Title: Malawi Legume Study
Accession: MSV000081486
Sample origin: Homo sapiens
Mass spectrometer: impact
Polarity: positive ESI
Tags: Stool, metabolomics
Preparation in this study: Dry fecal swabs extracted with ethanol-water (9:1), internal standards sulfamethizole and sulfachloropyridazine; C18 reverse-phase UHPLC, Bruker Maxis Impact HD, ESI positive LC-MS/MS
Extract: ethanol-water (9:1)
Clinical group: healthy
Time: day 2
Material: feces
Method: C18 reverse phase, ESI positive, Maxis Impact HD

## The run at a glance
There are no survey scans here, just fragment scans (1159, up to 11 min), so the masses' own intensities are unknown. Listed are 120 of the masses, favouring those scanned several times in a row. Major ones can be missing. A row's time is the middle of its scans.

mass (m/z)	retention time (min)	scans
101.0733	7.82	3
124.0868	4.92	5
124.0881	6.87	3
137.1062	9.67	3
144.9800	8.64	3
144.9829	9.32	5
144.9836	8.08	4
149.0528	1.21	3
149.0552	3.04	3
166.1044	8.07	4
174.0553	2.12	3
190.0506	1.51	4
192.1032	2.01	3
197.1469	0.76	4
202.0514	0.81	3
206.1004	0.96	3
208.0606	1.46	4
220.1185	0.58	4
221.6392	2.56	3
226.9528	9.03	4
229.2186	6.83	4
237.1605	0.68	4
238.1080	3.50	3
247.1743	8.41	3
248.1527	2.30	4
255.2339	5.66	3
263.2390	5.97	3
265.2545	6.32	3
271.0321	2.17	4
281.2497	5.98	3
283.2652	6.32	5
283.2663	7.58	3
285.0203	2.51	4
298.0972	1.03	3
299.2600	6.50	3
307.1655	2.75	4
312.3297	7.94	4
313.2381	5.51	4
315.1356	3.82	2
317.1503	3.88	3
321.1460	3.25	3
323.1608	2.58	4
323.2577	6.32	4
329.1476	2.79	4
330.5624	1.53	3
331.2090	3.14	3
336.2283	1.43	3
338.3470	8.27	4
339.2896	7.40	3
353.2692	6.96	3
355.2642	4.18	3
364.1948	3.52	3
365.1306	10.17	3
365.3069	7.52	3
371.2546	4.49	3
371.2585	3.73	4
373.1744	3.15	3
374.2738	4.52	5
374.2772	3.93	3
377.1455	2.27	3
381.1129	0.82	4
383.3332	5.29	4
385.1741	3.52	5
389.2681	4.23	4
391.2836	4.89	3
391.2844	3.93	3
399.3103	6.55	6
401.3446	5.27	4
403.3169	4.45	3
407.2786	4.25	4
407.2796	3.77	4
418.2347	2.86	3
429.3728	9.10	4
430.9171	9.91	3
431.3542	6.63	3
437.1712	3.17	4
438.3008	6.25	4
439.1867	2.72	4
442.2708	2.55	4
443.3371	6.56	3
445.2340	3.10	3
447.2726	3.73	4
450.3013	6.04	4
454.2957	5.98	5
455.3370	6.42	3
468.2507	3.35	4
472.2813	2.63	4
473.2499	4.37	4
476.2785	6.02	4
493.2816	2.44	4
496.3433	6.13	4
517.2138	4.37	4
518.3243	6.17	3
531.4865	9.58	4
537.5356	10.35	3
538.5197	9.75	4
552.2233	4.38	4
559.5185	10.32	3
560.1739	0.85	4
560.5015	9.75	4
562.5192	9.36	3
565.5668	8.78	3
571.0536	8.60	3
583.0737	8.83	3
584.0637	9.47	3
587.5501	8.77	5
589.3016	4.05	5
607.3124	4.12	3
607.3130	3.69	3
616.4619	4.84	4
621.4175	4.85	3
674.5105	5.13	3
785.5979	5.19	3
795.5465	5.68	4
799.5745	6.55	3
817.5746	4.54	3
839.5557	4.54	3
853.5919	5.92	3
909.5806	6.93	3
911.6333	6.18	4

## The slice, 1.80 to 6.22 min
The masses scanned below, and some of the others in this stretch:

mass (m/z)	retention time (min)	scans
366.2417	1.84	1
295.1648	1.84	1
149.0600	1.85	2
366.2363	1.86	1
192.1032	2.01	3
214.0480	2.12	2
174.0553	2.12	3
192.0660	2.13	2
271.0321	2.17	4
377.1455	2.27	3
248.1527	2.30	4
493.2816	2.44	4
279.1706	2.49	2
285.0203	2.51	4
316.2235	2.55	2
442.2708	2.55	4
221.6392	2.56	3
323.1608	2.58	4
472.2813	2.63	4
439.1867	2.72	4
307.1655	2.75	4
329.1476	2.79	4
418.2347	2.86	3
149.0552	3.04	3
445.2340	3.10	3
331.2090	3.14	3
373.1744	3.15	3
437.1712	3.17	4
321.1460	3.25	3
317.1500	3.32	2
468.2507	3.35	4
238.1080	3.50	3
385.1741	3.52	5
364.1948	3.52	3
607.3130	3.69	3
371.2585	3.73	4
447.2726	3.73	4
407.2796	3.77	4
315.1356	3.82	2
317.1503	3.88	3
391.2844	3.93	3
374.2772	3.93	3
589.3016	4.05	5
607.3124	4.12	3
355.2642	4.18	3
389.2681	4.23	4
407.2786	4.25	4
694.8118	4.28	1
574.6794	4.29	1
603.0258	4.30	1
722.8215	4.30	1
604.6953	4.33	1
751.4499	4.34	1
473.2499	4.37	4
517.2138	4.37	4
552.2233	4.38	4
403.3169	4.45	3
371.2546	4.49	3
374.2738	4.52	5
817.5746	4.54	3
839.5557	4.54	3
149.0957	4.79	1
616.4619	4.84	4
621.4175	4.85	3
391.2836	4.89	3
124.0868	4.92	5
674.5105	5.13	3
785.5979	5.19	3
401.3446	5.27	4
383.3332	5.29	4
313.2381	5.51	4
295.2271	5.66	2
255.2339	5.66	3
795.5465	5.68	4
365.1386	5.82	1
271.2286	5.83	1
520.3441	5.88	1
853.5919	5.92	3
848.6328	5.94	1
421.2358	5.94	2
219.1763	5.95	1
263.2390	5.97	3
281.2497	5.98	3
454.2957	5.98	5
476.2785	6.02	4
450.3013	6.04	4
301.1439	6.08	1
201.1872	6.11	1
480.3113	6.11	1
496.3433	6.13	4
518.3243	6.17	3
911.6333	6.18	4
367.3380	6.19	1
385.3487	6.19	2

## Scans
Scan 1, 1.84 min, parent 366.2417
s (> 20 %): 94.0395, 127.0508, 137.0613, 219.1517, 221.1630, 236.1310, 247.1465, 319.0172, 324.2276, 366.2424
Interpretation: Ion formula probably C19H32N3O4+. A better scan would help confirm this.

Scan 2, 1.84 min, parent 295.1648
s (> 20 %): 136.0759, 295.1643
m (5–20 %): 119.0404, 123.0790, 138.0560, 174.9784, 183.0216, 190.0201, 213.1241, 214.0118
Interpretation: Ion C15H23N2O4+, likely [M+H]+ of C15H22N2O4; structure open. A better scan would help confirm this. (p = 0.80)

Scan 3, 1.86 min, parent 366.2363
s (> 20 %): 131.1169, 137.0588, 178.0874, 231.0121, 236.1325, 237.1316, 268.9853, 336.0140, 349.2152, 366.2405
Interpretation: Ion formula probably C19H32N3O4+. A better scan would help confirm this.

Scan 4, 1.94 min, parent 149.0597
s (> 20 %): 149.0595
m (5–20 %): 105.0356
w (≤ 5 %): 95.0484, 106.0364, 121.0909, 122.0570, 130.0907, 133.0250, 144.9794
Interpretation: Ion C9H9O2+, likely [M+H]+ of C9H8O2; structure open.

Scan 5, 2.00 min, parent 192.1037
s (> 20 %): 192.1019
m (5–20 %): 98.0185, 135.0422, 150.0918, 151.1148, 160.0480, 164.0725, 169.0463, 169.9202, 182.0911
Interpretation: Composition C11H14NO2+; not identified further. A better scan would help confirm this.

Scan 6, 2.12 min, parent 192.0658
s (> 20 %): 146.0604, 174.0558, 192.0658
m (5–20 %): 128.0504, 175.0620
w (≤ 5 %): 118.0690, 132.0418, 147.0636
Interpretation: Assigned product ions: 174.0558 C10H8NO2+, 146.0604 C9H8NO+, 128.0504 C9H6N+. Likely (2-oxo-2,3-dihydro-1H-indol-3-yl)acetic acid, O=C(O)CC1C(O)=Nc2ccccc21 (C10H9NO3, [M+H]+). (p = 0.78). Class: Indoles and derivatives.
Possible structures for C10H9NO3 [M+H]+ (probability):
- (2-oxo-2,3-dihydro-1H-indol-3-yl)acetic acid, O=C(O)CC1C(O)=Nc2ccccc21 0.78
- 4-hydroxy-1,2-dihydroquinoline-2-carboxylic acid, O=C(O)C1C=C(O)c2ccccc2N1 0.03
- not listed 0.19

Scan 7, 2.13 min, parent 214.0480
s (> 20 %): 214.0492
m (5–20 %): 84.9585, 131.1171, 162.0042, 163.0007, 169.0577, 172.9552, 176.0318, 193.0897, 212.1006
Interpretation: Comes out with scan 6, and together they fit one molecule, C10H9NO3, as [M+H]+ there and [M+Na]+ here. The ion is then C10H9NNaO3+.

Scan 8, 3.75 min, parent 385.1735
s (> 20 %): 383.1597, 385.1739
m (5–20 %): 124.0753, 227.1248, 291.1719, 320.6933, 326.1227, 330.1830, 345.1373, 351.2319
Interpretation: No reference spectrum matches. Formula: undetermined.

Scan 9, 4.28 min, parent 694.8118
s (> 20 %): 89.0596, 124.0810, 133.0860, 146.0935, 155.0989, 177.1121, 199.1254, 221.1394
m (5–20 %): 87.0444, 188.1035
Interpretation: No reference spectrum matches. Formula: undetermined. Fragments with one fitting formula: 89.0596 C4H9O2+, 87.0444 C4H7O2+. Often a marker: 89.0596 (polyethylene glycol unit); isomers are possible.

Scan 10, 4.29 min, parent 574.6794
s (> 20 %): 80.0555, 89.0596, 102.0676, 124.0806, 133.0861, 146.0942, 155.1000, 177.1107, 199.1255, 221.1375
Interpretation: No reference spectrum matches. Formula: undetermined. Fragments with one fitting formula: 89.0596 C4H9O2+. Often a marker: 89.0596 (polyethylene glycol unit); isomers are possible.

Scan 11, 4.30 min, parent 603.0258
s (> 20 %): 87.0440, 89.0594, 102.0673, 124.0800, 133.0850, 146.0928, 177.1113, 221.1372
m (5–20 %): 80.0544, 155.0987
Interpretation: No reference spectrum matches. Formula: undetermined. Fragments with one fitting formula: 89.0594 C4H9O2+, 87.0440 C4H7O2+. Often a marker: 89.0594 (polyethylene glycol unit); isomers are possible.

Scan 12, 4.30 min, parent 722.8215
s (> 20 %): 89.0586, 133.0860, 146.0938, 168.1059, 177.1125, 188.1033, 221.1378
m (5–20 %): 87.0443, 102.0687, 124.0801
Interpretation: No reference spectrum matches. Formula: undetermined. Fragments with one fitting formula: 89.0586 C4H9O2+, 87.0443 C4H7O2+. Often a marker: 89.0586 (polyethylene glycol unit); isomers are possible.

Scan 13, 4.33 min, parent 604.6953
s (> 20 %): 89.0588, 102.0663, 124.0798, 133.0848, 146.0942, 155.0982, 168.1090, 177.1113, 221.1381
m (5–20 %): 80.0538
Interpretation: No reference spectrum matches. Formula: undetermined. Fragments with one fitting formula: 89.0588 C4H9O2+. Often a marker: 89.0588 (polyethylene glycol unit); isomers are possible.

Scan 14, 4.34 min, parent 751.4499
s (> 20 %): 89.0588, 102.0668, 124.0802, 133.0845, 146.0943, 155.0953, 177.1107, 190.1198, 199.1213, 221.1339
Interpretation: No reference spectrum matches. Formula: undetermined. Fragments with one fitting formula: 89.0588 C4H9O2+. Often a marker: 89.0588 (polyethylene glycol unit); isomers are possible.

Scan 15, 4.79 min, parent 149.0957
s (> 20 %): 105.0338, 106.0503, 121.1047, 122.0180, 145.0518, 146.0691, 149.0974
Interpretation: Ion C10H13O+, likely [M+H]+ of C10H12O; structure open.

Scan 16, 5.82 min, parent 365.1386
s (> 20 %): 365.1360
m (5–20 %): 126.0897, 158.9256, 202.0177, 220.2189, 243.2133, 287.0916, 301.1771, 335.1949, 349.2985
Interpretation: Ion formula probably C20H22NaO5+. This ion alone may not settle the call.

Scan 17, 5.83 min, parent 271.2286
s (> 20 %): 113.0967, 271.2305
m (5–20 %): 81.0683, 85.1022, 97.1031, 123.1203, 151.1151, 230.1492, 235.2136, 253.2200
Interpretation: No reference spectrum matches. Formula: undetermined. Fragments with one fitting formula: 85.1022 C6H13+.

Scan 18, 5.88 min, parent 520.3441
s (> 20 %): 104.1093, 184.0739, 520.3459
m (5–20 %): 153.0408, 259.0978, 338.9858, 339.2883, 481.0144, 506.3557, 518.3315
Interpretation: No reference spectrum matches. Formula: undetermined.

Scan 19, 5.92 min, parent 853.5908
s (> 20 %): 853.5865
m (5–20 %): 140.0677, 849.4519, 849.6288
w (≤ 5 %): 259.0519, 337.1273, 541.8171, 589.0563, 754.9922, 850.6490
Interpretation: Ion formula probably C42H86NaO15+. This ion alone may not settle the call.

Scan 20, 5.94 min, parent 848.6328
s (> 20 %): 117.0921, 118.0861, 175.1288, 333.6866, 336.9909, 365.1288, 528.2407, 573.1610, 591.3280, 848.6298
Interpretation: Ion formula probably C42H90NO15+. This ion alone may not settle the call. Much of the strong signal is not assigned to this ion.

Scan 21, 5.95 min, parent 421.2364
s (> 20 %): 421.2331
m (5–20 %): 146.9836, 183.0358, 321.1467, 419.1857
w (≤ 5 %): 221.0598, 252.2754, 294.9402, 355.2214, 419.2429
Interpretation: Composition C18H39NaO7P+; not identified further. A better scan would help confirm this.

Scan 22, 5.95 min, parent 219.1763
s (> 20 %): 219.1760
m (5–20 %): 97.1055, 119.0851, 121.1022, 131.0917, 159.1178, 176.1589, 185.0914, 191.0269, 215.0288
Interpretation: Ion formula probably C15H23O+. A better scan would help confirm this.

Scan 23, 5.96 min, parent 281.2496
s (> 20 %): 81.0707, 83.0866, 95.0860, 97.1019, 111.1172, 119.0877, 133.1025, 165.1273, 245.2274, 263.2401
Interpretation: Fragment formulas: 245.2274 C18H29+, 111.1172 C8H15+, 97.1019 C7H13+, 95.0860 C7H11+, 83.0866 C6H11+, 81.0707 C6H9+. Composition C18H33O2+; not identified further. (p = 1.00) Class: Fatty Acyls.

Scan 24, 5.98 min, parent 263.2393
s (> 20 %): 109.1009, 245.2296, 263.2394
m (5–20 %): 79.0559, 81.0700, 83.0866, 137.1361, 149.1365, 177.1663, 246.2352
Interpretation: Composition C18H31O+; not identified further. A better scan would help confirm this.

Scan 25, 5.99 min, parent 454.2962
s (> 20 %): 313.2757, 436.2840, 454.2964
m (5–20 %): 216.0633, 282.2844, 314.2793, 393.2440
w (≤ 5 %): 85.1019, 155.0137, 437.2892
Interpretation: Neutral losses: H2O (water) to 436.2840, C2H8NO4P (phosphoethanolamine) to 313.2757. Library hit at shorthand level: LPE 16:0 | C21H44NO7P | [M+H]+. Class: lysophosphatidylethanolamine.

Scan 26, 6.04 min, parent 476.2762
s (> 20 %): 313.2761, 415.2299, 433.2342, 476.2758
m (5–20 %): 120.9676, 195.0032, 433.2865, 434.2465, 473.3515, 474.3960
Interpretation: Appears at about the same time as scan 25, and the two masses fit one molecule, C21H44NO7P, as [M+H]+ there and [M+Na]+ here. Fragments: 433.2342 C19H39NaO7P+, 313.2761 C19H37O3+, 195.0032 C3H9NaO6P+, 120.9676 C2H2O4P+. Probably LPE 16:0, C21H44NO7P, as [M+Na]+. (p = 0.74)

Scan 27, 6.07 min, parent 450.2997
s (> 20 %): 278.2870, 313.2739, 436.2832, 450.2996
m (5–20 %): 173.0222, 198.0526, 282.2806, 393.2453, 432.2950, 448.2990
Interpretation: Tentatively the lipid LPE O-17:2 (C22H44NO6P, [M+H]+). A better scan would help confirm this. (p = 0.67)

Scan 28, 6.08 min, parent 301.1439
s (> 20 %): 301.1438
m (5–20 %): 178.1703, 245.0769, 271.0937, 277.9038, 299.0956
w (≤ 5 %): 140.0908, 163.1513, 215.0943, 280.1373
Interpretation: Ion formula probably C16H22NaO4+. A better scan would help confirm this.

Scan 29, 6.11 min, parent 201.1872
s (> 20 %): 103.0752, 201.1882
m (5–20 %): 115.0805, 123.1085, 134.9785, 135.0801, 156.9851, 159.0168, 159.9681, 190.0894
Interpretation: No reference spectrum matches. Formula: undetermined.

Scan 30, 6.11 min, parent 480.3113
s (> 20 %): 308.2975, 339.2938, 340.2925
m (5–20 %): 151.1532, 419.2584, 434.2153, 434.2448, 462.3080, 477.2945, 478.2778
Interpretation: Ion formula probably C23H47NO7P+. Much of the strong signal is not assigned to this ion.

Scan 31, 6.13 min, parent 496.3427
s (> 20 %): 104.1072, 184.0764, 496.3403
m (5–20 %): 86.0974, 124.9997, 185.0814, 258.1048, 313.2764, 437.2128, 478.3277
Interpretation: Tentative: LPC 16:0 (C24H50NO7P, [M+H]+). Compound class: lysophosphatidylcholine.

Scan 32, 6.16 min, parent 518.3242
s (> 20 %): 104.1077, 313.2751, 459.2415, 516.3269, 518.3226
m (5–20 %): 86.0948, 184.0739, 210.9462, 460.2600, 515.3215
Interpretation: Elutes with scan 31, and the two masses fit one molecule, C24H50NO7P, as [M+H]+ there and [M+Na]+ here. So this ion is probably C24H50NNaO7P+.

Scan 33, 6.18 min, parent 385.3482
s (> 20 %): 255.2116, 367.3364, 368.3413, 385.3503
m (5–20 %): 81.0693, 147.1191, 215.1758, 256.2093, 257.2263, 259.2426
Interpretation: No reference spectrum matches. Formula candidates: C27H45O+ 0.90. If C27H45O+: fragment formulas: 367.3364 C27H43+, 255.2116 C19H27+. Losses from the precursor: H2O to 367.3364.

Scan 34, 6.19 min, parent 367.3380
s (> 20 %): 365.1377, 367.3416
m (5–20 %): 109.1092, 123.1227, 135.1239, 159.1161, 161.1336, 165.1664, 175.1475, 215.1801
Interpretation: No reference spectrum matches. Formula: undetermined. Fragments with one fitting formula: 161.1336 C12H17+.

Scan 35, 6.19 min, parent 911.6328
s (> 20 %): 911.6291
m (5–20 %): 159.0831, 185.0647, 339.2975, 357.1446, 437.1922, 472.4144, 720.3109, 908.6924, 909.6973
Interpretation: Composition C45H92NaO16+; not identified further. This ion alone may not settle the call.

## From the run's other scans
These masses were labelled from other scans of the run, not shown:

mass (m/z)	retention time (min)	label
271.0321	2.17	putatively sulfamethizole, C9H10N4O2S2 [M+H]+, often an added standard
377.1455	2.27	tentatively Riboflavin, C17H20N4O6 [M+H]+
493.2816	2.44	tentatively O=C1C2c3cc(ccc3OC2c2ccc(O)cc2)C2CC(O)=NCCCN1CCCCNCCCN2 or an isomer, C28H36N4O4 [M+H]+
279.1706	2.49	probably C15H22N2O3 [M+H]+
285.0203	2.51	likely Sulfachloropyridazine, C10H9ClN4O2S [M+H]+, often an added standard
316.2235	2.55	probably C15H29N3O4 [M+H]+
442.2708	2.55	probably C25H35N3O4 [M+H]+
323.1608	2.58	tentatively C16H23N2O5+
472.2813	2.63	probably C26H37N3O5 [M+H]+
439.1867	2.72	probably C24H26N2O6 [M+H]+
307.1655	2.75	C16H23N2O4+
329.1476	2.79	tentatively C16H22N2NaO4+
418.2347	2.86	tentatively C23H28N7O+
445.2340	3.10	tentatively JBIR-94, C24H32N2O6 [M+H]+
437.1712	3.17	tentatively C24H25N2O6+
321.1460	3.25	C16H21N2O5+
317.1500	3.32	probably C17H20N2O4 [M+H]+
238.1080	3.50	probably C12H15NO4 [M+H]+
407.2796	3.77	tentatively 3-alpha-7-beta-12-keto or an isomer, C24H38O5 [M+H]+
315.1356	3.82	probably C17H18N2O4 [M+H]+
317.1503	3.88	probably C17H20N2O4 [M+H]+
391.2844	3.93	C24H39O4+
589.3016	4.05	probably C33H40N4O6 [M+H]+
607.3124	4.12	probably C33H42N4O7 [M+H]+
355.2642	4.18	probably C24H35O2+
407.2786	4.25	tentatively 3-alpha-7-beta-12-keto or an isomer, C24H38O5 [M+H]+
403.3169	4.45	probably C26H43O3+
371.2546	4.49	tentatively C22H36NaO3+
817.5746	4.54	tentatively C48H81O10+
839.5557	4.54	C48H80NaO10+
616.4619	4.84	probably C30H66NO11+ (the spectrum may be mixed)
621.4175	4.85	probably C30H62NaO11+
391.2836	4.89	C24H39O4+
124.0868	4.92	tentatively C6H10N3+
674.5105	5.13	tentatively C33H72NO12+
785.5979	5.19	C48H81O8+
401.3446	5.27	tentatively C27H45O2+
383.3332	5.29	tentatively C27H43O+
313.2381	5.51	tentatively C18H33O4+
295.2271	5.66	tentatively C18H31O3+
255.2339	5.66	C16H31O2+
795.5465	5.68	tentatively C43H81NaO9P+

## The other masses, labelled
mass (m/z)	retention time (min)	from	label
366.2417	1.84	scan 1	tentatively C19H32N3O4+
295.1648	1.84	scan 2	probably C15H22N2O4 [M+H]+
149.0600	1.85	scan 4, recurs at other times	probably C9H8O2 [M+H]+ (perhaps background, or a peak's tail)
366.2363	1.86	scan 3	tentatively C19H32N3O4+
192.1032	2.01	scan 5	probably C11H14NO2+
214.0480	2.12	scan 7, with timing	probably [M+Na]+ of the molecule that gives 192.0660 (likely (2-oxo-2,3-dihydro-1H-indol-3-yl)acetic acid)
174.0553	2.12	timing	probably [M+H-H2O]+ of the molecule that gives 192.0660 (likely (2-oxo-2,3-dihydro-1H-indol-3-yl)acetic acid)
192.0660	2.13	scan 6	likely (2-oxo-2,3-dihydro-1H-indol-3-yl)acetic acid, C10H9NO3 [M+H]+
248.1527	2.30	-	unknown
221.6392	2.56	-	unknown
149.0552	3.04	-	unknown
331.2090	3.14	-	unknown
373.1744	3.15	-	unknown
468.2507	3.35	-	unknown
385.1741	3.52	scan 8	unknown
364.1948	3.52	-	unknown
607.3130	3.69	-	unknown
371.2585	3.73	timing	probably [M+H-2H2O]+ of the molecule that gives 407.2796 (tentatively 3-alpha-7-beta-12-keto or an isomer)
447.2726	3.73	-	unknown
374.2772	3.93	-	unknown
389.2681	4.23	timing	probably [M+H-H2O]+ of the molecule that gives 407.2786 (tentatively 3-alpha-7-beta-12-keto or an isomer)
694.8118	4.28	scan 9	unknown
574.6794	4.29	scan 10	unknown
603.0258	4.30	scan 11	unknown
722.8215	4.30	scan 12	unknown
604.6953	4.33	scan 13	unknown
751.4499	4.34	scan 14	unknown
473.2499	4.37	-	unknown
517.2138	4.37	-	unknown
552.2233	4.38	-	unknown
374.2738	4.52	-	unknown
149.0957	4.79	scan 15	probably C10H12O [M+H]+
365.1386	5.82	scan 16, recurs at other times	tentatively C20H22NaO5+ (perhaps background, or a peak's tail)
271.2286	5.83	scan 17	unknown
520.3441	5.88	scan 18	unknown
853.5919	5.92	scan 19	tentatively C42H86NaO15+
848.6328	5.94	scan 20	tentatively C42H90NO15+ (the spectrum may be mixed)
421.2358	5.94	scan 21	probably C18H39NaO7P+
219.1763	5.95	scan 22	tentatively C15H23O+
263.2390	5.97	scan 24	probably C18H31O+
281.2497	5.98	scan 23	C18H33O2+
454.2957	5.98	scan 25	putatively LPE 16:0, C21H44NO7P [M+H]+
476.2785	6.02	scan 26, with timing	probably [M+Na]+ of the molecule that gives 454.2957 (putatively LPE 16:0)
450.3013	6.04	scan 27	tentatively LPE O-17:2, C22H44NO6P [M+H]+
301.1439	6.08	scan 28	tentatively C16H22NaO4+
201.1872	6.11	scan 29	unknown
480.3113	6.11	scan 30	tentatively C23H47NO7P+ (the spectrum may be mixed)
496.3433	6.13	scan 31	tentatively LPC 16:0 or an isomer, C24H50NO7P [M+H]+
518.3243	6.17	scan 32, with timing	probably [M+Na]+ of the molecule that gives 496.3433 (tentatively LPC 16:0 or an isomer)
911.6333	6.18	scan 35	probably C45H92NaO16+
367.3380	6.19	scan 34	unknown
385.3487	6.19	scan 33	unknown

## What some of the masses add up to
- At 2.13 min, 3 masses probably come from one molecule, likely (2-oxo-2,3-dihydro-1H-indol-3-yl)acetic acid (C10H9NO3): 192.0660 [M+H]+, 214.0480 [M+Na]+ and 174.0553 [M+H-H2O]+.
- At 3.77 min, 2 masses probably come from one molecule, tentatively 3-alpha-7-beta-12-keto or an isomer (C24H38O5): 407.2796 [M+H]+ and 371.2585 [M+H-2H2O]+.
- At 4.25 min, 2 masses probably come from one molecule, tentatively 3-alpha-7-beta-12-keto or an isomer (C24H38O5): 407.2786 [M+H]+ and 389.2681 [M+H-H2O]+.
- At 5.98 min, 2 masses probably come from one molecule, putatively LPE 16:0 (C21H44NO7P): 454.2957 [M+H]+ and 476.2785 [M+Na]+.
- At 6.13 min, 2 masses probably come from one molecule, tentatively LPC 16:0 or an isomer (C24H50NO7P): 496.3433 [M+H]+ and 518.3243 [M+Na]+.